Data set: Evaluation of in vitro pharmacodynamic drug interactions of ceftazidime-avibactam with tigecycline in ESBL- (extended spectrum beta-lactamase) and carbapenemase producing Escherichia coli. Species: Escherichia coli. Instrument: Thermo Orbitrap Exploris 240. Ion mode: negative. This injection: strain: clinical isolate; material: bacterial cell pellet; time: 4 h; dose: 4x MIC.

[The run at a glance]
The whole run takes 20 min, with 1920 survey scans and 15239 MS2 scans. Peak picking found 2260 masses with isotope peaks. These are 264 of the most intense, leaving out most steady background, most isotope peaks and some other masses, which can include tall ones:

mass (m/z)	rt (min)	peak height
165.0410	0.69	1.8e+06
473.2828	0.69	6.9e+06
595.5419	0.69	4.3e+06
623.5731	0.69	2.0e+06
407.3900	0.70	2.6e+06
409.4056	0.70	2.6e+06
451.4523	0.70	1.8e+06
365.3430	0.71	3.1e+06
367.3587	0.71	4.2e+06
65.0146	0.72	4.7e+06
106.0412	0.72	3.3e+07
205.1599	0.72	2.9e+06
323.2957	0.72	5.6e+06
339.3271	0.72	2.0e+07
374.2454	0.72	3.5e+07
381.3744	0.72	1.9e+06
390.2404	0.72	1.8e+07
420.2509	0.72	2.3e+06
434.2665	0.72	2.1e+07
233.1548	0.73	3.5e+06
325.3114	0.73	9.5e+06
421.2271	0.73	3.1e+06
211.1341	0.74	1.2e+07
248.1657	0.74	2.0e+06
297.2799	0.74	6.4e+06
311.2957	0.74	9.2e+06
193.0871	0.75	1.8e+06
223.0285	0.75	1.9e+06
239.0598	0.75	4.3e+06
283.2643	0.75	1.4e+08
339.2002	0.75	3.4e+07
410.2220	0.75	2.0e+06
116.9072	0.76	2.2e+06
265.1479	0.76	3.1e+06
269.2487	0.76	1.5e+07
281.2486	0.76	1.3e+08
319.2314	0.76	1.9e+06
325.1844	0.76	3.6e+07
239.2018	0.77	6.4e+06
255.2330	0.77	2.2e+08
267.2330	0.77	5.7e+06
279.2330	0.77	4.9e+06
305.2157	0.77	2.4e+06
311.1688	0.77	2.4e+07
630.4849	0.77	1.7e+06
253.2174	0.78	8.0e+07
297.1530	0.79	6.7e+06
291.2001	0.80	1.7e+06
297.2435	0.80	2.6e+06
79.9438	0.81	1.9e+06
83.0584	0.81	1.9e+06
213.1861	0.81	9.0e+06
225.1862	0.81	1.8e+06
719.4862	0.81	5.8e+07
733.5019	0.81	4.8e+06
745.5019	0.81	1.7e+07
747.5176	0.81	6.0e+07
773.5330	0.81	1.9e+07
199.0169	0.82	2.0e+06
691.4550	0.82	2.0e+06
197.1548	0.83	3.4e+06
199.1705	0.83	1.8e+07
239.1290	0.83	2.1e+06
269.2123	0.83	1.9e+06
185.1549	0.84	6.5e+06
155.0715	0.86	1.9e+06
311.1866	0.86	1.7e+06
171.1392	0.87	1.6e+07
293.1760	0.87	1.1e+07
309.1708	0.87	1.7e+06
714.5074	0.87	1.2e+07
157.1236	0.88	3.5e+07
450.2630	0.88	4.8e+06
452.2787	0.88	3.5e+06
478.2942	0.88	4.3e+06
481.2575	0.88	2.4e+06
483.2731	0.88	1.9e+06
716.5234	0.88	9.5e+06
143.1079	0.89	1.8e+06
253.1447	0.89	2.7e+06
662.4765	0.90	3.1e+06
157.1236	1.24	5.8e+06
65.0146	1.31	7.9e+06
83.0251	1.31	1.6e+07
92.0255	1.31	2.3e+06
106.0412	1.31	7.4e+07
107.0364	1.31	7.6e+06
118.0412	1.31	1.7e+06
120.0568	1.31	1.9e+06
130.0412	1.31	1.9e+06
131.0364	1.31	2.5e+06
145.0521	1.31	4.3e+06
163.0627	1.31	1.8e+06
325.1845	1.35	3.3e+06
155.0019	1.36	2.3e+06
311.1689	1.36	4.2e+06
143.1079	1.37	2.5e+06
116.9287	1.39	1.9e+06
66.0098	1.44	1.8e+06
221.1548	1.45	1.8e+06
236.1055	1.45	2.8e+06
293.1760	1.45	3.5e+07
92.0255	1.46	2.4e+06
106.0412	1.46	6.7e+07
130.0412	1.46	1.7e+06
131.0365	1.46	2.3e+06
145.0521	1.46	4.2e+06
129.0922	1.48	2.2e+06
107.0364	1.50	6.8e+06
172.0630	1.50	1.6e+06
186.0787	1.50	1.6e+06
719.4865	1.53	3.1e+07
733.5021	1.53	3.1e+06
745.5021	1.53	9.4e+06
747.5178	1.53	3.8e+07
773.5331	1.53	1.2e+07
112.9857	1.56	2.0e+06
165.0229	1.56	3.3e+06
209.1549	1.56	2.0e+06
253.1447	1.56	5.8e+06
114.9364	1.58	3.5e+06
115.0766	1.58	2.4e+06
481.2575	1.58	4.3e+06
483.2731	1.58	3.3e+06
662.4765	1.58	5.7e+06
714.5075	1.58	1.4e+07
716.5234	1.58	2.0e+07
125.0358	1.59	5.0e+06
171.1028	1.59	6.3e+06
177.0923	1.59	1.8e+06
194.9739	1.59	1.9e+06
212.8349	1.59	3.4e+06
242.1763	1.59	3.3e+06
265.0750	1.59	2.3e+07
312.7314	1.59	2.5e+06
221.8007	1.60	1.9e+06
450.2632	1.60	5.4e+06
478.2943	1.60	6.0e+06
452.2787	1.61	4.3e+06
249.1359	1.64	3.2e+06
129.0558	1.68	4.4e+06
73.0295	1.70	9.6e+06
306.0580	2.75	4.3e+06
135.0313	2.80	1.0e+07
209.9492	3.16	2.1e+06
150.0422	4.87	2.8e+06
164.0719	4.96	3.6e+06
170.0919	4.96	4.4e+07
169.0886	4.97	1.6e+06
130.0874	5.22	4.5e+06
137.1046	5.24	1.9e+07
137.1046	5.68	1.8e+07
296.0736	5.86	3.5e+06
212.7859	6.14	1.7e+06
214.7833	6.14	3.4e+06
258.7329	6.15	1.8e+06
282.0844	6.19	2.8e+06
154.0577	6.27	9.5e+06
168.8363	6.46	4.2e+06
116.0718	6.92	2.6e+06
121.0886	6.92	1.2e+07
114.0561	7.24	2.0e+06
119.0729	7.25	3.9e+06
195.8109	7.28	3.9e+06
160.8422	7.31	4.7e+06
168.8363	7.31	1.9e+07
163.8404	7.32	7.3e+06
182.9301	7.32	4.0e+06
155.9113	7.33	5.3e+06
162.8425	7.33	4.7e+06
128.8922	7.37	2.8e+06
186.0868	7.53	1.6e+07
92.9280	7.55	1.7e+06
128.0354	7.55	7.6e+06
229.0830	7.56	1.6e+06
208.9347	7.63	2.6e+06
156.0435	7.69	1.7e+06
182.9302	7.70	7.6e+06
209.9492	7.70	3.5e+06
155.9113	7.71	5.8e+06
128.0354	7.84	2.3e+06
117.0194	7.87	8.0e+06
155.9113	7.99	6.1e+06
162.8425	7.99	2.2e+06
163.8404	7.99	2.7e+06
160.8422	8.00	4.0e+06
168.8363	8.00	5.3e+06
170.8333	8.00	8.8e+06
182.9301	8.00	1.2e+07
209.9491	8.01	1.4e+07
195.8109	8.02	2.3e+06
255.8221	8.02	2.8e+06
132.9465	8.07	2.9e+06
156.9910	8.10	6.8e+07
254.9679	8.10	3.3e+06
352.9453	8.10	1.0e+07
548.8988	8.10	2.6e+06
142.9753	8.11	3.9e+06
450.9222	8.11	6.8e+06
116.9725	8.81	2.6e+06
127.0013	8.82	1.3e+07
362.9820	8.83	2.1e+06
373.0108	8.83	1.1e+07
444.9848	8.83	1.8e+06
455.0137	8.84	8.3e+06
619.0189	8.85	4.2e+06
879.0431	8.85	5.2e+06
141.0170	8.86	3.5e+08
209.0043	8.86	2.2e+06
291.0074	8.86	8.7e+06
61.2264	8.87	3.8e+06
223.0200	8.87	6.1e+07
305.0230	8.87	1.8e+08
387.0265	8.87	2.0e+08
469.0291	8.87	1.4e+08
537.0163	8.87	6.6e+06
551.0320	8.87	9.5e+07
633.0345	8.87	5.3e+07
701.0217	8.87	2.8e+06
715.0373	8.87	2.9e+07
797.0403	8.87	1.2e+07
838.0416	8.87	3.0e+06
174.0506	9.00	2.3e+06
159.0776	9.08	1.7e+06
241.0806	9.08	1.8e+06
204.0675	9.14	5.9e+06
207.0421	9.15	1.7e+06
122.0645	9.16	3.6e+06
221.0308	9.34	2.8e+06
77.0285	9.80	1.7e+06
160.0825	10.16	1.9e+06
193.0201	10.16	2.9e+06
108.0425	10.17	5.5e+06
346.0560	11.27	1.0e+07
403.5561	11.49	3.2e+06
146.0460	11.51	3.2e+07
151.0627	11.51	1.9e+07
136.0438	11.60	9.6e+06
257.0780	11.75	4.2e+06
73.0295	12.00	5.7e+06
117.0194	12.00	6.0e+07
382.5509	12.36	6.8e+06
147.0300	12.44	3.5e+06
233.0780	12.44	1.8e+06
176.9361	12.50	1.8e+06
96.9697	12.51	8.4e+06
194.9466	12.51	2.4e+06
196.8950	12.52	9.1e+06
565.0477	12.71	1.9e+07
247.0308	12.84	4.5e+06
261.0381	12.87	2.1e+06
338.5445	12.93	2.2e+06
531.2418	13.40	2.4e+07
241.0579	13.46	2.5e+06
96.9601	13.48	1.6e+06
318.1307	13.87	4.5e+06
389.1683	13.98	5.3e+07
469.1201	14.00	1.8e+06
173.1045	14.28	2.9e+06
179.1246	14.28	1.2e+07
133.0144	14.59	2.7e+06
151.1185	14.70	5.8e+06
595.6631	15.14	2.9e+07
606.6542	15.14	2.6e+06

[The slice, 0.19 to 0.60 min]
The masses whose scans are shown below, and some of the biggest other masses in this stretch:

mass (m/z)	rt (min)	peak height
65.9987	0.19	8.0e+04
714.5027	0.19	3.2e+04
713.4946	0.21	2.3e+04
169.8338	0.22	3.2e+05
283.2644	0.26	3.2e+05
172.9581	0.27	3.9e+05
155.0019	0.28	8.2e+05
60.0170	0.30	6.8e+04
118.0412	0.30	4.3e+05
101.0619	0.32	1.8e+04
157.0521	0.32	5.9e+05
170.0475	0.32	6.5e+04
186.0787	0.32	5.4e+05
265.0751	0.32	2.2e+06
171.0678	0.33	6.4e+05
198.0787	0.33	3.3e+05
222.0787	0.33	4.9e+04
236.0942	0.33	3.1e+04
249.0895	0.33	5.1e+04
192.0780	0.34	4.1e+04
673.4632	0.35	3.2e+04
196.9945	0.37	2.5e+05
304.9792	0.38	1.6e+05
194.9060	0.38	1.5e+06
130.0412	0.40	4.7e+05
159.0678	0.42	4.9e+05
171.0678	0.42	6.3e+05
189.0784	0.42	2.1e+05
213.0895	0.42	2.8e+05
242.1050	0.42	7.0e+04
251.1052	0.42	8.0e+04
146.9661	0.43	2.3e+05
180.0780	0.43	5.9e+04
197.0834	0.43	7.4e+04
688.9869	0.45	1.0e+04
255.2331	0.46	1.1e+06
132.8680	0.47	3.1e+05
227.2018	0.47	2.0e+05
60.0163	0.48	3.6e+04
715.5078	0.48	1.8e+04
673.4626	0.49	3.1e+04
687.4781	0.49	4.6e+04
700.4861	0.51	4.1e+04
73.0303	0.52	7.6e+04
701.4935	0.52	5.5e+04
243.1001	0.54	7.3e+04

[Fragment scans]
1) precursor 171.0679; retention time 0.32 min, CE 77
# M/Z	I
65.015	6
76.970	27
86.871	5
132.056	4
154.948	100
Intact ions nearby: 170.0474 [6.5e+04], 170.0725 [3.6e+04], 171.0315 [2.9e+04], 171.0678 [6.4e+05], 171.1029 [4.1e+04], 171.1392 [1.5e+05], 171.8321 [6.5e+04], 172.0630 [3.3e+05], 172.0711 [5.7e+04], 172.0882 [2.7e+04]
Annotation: The ion is C9H7N4-. A better scan would help confirm this. Some main peaks are unassigned, so the spectrum may be mixed.

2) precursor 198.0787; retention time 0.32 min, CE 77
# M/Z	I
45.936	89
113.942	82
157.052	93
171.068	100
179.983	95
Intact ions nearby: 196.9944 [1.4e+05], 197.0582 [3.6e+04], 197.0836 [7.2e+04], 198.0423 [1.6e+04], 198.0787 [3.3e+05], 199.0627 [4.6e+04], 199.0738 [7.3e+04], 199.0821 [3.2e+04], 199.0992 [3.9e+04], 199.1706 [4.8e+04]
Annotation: Ion formula probably C10H8N5-. Some main peaks are unassigned, so the spectrum may be mixed.

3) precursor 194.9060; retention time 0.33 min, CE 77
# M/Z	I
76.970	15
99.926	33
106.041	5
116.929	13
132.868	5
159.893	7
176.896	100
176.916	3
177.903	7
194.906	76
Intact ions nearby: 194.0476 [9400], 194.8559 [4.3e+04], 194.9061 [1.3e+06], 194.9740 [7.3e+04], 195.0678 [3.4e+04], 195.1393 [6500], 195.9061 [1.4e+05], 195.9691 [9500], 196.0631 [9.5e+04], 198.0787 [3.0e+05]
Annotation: Reads as inorganic or metal-containing ion. Confidence 0.80.

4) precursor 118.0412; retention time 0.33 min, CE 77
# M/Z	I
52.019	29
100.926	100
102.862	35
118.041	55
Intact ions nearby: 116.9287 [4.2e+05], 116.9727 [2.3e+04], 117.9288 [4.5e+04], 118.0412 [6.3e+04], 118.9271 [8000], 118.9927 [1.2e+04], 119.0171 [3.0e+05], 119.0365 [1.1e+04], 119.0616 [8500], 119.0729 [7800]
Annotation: Ion formula probably C6H4N3-.

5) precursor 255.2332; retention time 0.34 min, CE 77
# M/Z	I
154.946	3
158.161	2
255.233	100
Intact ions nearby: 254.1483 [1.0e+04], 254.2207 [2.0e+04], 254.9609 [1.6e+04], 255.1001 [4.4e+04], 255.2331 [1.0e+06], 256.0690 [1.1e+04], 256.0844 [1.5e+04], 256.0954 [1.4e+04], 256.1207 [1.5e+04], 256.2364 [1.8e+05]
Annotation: The ion is C16H31O2-. A better scan would help confirm this.

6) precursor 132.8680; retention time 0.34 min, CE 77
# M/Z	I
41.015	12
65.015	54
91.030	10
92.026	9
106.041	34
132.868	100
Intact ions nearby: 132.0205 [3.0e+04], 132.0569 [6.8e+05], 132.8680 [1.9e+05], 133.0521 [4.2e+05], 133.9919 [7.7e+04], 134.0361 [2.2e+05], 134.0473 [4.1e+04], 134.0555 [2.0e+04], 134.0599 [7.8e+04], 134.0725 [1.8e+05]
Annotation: No formula scored well. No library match. The spectrum may be mixed.

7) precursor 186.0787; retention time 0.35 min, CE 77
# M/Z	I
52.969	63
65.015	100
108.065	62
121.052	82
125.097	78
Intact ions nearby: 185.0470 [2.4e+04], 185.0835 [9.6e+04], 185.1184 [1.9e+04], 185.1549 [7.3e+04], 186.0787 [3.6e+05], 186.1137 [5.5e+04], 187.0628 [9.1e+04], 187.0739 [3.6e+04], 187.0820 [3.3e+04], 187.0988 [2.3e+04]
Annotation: Ion C9H8N5-, likely [M-H]- of C9H9N5; structure open.

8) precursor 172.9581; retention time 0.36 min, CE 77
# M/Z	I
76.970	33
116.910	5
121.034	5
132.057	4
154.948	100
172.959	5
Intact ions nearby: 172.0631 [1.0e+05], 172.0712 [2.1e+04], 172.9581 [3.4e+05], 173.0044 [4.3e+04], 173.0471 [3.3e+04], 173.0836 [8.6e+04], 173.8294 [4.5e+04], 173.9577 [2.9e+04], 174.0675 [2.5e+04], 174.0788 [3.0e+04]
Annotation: Ion formula probably C2H5O5S2-. A better scan would help confirm this. Confidence 0.70.
Peaks:
- 172.959 = precursor
- 154.948 = C2H3O4S2- (loss of H2O)
- 76.970 = CHO2S- (loss of CH4O3S)

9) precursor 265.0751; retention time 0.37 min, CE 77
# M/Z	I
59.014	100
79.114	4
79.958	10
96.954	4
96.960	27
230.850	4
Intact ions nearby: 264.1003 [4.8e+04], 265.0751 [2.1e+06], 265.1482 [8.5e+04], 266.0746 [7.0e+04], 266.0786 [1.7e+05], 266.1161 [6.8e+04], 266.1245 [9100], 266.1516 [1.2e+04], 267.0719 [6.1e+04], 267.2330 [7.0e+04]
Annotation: Ion C10H17O6S-, likely [M-H]- of C10H18O6S; structure open. A better scan would help confirm this. Confidence 0.74.
Peaks:
- 96.960 = HO4S- (loss of C10H16O2)
- 59.014 = C2H3O2-

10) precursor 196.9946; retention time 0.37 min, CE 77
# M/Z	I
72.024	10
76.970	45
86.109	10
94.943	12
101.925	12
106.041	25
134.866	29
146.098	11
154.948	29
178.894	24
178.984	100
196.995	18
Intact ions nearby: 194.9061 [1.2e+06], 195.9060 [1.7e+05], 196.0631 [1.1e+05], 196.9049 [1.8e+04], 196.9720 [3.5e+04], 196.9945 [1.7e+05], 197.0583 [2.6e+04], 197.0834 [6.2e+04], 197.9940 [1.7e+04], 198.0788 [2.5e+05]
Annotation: Reads as inorganic or metal-containing ion. Confidence 0.80. The spectrum may be mixed.

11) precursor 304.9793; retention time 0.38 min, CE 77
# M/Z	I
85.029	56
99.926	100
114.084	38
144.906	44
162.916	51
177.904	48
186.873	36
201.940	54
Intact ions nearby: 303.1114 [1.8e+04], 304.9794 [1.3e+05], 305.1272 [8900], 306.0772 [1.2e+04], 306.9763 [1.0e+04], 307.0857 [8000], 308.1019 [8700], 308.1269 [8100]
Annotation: Reads as inorganic or metal-containing ion. Confidence 0.80.

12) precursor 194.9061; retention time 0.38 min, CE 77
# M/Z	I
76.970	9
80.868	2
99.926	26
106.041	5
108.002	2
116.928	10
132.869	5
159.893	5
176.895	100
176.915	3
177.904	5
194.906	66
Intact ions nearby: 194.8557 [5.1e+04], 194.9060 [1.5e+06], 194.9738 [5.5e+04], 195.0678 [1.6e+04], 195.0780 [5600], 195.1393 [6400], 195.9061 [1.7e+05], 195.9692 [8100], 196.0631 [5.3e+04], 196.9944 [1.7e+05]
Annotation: Reads as inorganic or metal-containing ion. Confidence 0.80.

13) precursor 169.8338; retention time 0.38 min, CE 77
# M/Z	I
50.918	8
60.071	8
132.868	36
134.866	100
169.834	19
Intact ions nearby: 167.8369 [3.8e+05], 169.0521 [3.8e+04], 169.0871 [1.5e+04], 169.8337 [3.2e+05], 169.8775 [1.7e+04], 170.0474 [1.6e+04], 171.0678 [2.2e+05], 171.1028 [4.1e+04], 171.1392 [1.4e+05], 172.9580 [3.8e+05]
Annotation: Reads as inorganic or metal-containing ion. A better scan would help confirm this. Confidence 0.78.

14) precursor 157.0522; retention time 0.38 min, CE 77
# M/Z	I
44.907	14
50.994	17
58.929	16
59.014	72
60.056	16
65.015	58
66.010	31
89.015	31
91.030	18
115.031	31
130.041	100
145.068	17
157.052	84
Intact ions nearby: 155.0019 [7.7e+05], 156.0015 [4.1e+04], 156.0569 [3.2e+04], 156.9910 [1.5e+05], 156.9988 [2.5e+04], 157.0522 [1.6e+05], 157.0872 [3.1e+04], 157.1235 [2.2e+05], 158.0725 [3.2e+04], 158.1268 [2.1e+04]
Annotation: Ion C8H5N4-, likely [M-H]- of C8H6N4; structure open. Confidence 0.88. The spectrum may be mixed.
Ranked candidates for C8H6N4 [M-H]-:
- 0.05 [3-(cyanoamino)phenyl]cyanamide, N#CNc1cccc(NC#N)c1
- 0.05 [2-(cyanoamino)phenyl]cyanamide, N#CNc1ccccc1NC#N
- 0.05 quinoxaline-2,3-diimine, N=C1N=c2ccccc2=NC1=N
- 0.04 [4-(cyanoamino)phenyl]cyanamide, N#CNc1ccc(NC#N)cc1
- 0.81 something else
Peaks:
- 157.052 = precursor
- 130.041 = C7H4N3- (loss of HCN)
- 91.030 = C5H3N2- (loss of C3H2N2)
- 65.015 = C3HN2- (loss of C5H4N2)

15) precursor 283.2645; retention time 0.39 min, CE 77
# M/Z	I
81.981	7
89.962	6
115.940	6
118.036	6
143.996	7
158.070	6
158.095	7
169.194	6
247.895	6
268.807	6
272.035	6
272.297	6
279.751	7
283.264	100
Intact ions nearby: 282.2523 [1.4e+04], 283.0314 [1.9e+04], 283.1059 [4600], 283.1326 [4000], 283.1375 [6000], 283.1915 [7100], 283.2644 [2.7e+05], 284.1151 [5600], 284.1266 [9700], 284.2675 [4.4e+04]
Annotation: Ion formula probably C18H35O2-.

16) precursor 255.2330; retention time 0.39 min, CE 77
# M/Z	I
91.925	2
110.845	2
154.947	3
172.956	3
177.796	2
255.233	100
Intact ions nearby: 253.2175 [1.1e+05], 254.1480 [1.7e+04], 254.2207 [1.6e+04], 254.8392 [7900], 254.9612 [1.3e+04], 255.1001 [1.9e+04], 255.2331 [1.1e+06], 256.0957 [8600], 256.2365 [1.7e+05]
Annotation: The ion is C16H31O2-.

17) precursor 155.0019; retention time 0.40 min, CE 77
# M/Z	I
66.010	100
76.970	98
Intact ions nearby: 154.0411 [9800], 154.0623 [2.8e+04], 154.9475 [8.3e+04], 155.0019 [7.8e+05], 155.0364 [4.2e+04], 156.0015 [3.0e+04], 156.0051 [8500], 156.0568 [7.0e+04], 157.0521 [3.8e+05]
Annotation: Ion formula probably C3H7O5S-. A better scan would help confirm this.

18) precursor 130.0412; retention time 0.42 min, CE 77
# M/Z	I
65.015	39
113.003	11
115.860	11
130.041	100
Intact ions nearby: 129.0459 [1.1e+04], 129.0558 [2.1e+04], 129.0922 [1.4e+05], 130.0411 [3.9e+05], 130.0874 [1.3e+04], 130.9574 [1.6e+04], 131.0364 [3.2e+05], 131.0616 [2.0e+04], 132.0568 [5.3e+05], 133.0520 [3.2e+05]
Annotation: Ion C7H4N3-, likely [M-H]- of C7H5N3; structure open. Confidence 0.86.
Peaks:
- 130.041 = precursor
- 65.015 = C3HN2- (loss of C4H3N)

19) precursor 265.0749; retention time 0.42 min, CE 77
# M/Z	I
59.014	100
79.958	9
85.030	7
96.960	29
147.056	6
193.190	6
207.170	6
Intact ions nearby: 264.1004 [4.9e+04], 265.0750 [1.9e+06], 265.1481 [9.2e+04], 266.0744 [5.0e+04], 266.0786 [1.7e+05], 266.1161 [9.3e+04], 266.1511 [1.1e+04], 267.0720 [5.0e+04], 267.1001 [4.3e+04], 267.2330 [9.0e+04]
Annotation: Ion C10H17O6S-, likely [M-H]- of C10H18O6S; structure open. A better scan would help confirm this. Confidence 0.79.
Peaks:
- 96.960 = HO4S- (loss of C10H16O2)
- 85.030 = C4H5O2- (loss of C6H12O4S)
- 59.014 = C2H3O2-

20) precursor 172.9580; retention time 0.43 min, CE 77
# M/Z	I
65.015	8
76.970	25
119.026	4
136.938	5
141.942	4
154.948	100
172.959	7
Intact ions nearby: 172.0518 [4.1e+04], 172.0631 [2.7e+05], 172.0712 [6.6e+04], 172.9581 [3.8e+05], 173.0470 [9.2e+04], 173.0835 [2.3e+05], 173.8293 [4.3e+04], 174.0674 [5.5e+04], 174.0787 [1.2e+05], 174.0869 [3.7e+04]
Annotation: Ion formula probably C2H5O5S2-. A better scan would help confirm this. Confidence 0.70. The spectrum may be mixed.
Peaks:
- 172.959 = precursor
- 154.948 = C2H3O4S2- (loss of H2O)
- 136.938 = C2HO3S2- (loss of 2 H2O)
- 76.970 = CHO2S- (loss of CH4O3S)

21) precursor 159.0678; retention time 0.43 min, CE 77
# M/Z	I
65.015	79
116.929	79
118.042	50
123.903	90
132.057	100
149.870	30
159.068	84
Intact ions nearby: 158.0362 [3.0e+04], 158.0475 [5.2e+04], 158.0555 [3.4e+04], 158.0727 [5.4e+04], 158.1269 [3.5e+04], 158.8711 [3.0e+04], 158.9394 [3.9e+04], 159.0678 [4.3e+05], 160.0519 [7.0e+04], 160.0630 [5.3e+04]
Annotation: Ion formula probably C8H7N4-. A better scan would help confirm this. Confidence 0.85.
Peaks:
- 159.068 = precursor
- 132.057 = C7H6N3- (loss of HCN)
- 118.042 = C6H4N3- (loss of C2H3N)
- 65.015 = C3HN2- (loss of C5H6N2)

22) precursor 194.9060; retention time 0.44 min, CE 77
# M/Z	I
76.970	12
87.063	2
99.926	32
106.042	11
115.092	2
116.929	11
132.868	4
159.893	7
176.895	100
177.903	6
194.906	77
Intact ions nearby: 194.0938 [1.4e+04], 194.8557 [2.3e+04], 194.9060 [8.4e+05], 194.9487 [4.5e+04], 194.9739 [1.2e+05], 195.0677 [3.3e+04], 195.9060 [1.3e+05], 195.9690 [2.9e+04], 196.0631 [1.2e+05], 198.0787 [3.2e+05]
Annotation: Reads as inorganic or metal-containing ion. Confidence 0.80.

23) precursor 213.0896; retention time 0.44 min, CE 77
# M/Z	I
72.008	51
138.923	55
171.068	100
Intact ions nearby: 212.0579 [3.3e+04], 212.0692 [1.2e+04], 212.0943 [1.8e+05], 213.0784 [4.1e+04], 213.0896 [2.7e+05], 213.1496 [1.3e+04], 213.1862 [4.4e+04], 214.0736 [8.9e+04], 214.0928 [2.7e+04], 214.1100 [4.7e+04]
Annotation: The ion is C10H9N6-. A better scan would help confirm this.

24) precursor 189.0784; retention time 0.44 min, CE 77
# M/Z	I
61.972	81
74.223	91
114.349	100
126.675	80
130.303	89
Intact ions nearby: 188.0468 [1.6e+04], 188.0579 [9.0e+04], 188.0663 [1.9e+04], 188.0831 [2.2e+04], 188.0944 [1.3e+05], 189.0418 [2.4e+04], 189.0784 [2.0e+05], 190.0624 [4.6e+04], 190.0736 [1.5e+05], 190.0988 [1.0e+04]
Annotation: Ion formula probably C9H9N4O-. Another ion of the same compound would help confirm this. Some main peaks are unassigned, so the spectrum may be mixed.

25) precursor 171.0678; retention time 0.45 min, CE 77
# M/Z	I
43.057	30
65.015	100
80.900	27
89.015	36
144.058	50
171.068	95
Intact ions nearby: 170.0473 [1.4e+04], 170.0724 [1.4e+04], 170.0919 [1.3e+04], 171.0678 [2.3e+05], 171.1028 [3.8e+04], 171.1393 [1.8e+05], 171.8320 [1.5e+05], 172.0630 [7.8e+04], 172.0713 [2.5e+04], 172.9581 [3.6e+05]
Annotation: Ion C9H7N4-, likely [M-H]- of C9H8N4; structure open. Confidence 0.89.
Ranked candidates for C9H8N4 [M-H]-:
- 0.27 C=C1CC(C)=NC(C#N)=C(C#N)N1
- 0.73 something else
Peaks:
- 171.068 = precursor
- 144.058 = C8H6N3- (loss of HCN)
- 65.015 = C3HN2- (loss of C6H6N2)

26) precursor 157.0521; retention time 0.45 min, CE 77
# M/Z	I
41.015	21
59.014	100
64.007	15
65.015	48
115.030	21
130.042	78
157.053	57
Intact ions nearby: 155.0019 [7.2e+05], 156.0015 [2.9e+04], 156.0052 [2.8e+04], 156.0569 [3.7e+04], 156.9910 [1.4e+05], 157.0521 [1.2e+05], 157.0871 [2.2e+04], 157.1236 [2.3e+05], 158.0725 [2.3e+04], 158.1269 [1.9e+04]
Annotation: Ion C8H5N4-, likely [M-H]- of C8H6N4; structure open. Confidence 0.92. The spectrum may be mixed.
Ranked candidates for C8H6N4 [M-H]-:
- 0.05 [3-(cyanoamino)phenyl]cyanamide, N#CNc1cccc(NC#N)c1
- 0.05 [2-(cyanoamino)phenyl]cyanamide, N#CNc1ccccc1NC#N
- 0.05 quinoxaline-2,3-diimine, N=C1N=c2ccccc2=NC1=N
- 0.04 [4-(cyanoamino)phenyl]cyanamide, N#CNc1ccc(NC#N)cc1
- 0.81 something else
Peaks:
- 157.053 = precursor
- 130.042 = C7H4N3- (loss of HCN)
- 65.015 = C3HN2- (loss of C5H4N2)
- 64.007 = C3N2-•

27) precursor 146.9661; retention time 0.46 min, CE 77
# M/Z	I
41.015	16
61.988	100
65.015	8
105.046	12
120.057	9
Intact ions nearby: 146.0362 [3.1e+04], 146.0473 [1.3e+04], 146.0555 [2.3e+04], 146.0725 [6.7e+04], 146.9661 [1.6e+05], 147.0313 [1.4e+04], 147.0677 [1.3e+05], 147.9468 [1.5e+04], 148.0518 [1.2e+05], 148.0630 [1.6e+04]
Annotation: No formula scored well. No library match. The spectrum may be mixed.

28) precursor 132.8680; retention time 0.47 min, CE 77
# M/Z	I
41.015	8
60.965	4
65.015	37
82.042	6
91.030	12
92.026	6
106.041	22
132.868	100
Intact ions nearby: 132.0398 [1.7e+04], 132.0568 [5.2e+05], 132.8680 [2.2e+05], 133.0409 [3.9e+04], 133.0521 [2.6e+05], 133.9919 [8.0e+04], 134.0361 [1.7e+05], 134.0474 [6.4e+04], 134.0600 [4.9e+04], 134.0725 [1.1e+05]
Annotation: No formula scored well. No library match. The spectrum may be mixed.

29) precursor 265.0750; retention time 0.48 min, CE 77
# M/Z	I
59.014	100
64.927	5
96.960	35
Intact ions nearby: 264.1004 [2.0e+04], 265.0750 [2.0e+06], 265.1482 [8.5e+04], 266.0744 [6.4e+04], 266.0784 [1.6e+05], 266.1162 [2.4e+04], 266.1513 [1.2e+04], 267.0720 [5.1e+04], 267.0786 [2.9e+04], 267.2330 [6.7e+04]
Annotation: Ion C10H17O6S-, likely [M-H]- of C10H18O6S; structure open. Confidence 0.71.
Peaks:
- 96.960 = HO4S- (loss of C10H16O2)
- 59.014 = C2H3O2-

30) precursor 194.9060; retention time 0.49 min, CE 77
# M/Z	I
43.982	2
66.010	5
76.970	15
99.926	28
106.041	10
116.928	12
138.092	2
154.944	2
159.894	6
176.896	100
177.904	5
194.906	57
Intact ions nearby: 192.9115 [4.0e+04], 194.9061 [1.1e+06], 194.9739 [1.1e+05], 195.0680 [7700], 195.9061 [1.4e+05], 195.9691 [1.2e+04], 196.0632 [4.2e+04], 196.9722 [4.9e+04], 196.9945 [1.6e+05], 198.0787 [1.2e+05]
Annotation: Reads as inorganic or metal-containing ion. Confidence 0.80.

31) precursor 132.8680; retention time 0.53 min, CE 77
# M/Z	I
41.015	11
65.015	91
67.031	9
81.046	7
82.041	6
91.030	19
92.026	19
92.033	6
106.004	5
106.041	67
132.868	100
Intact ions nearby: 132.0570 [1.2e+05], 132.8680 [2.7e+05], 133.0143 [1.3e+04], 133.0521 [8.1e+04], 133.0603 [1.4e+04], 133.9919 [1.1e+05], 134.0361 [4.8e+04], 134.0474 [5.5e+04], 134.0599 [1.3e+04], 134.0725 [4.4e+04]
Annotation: No formula scored well. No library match.

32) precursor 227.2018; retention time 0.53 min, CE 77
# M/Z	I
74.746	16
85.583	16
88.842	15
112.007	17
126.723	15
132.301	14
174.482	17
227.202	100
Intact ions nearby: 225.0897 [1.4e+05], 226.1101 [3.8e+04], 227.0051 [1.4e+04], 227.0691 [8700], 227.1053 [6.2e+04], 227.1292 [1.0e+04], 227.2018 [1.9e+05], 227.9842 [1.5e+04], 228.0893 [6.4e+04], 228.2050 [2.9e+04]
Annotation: The ion is C14H27O2-. A better scan would help confirm this. Some main peaks are unassigned, so the spectrum may be mixed.

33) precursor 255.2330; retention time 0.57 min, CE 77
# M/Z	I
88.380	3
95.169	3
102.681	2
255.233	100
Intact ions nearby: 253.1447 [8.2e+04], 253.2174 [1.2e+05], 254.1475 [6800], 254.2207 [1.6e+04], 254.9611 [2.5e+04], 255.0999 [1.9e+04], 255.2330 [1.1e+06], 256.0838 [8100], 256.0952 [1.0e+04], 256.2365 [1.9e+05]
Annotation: Ion formula probably C16H31O2-. A better scan would help confirm this.

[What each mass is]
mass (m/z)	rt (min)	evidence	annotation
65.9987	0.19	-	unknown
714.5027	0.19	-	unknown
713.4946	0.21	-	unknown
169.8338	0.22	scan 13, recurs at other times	probably an inorganic or metal-containing ion (perhaps background, or a peak's tail)
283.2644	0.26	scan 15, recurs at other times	tentatively C18H35O2- (perhaps background, or a peak's tail)
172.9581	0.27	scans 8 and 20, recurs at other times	tentatively C2H5O5S2- (perhaps background, or a peak's tail)
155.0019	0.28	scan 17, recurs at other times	tentatively C3H7O5S- (perhaps background, or a peak's tail)
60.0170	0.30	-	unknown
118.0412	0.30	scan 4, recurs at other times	tentatively C6H4N3- (perhaps background, or a peak's tail)
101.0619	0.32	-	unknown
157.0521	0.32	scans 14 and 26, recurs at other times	probably C8H6N4 [M-H]- (the spectrum may be mixed) (perhaps background, or a peak's tail)
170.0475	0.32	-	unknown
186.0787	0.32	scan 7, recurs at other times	probably C9H9N5 [M-H]- (perhaps background, or a peak's tail)
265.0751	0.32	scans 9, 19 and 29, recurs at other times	probably C10H18O6S [M-H]- (perhaps background, or a peak's tail)
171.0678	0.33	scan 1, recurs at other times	probably C9H7N4- (the spectrum may be mixed) (perhaps background, or a peak's tail)
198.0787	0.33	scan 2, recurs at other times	tentatively C10H8N5- (the spectrum may be mixed) (perhaps background, or a peak's tail)
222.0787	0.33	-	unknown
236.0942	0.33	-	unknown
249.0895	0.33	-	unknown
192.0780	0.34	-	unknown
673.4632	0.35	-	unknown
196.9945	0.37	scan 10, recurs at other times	probably an inorganic or metal-containing ion (perhaps background, or a peak's tail)
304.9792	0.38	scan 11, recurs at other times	probably an inorganic or metal-containing ion (perhaps background, or a peak's tail)
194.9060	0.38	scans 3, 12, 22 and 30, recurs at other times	probably an inorganic or metal-containing ion (perhaps background, or a peak's tail)
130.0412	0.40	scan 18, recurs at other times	probably C7H5N3 [M-H]- (perhaps background, or a peak's tail)
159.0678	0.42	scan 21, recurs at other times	tentatively C8H7N4- (perhaps background, or a peak's tail)
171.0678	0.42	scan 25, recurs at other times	probably C9H8N4 [M-H]- (perhaps background, or a peak's tail)
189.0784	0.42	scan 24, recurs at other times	tentatively C9H9N4O- (the spectrum may be mixed) (perhaps background, or a peak's tail)
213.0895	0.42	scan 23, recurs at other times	probably C10H9N6- (perhaps background, or a peak's tail)
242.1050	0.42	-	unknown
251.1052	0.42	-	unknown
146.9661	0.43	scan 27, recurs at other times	unknown (perhaps background, or a peak's tail)
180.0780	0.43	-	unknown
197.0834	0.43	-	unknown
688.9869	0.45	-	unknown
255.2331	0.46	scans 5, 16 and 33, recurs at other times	probably C16H31O2- (perhaps background, or a peak's tail)
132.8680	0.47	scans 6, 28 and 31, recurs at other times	unknown (perhaps background, or a peak's tail)
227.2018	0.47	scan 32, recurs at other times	probably C14H27O2- (the spectrum may be mixed) (perhaps background, or a peak's tail)
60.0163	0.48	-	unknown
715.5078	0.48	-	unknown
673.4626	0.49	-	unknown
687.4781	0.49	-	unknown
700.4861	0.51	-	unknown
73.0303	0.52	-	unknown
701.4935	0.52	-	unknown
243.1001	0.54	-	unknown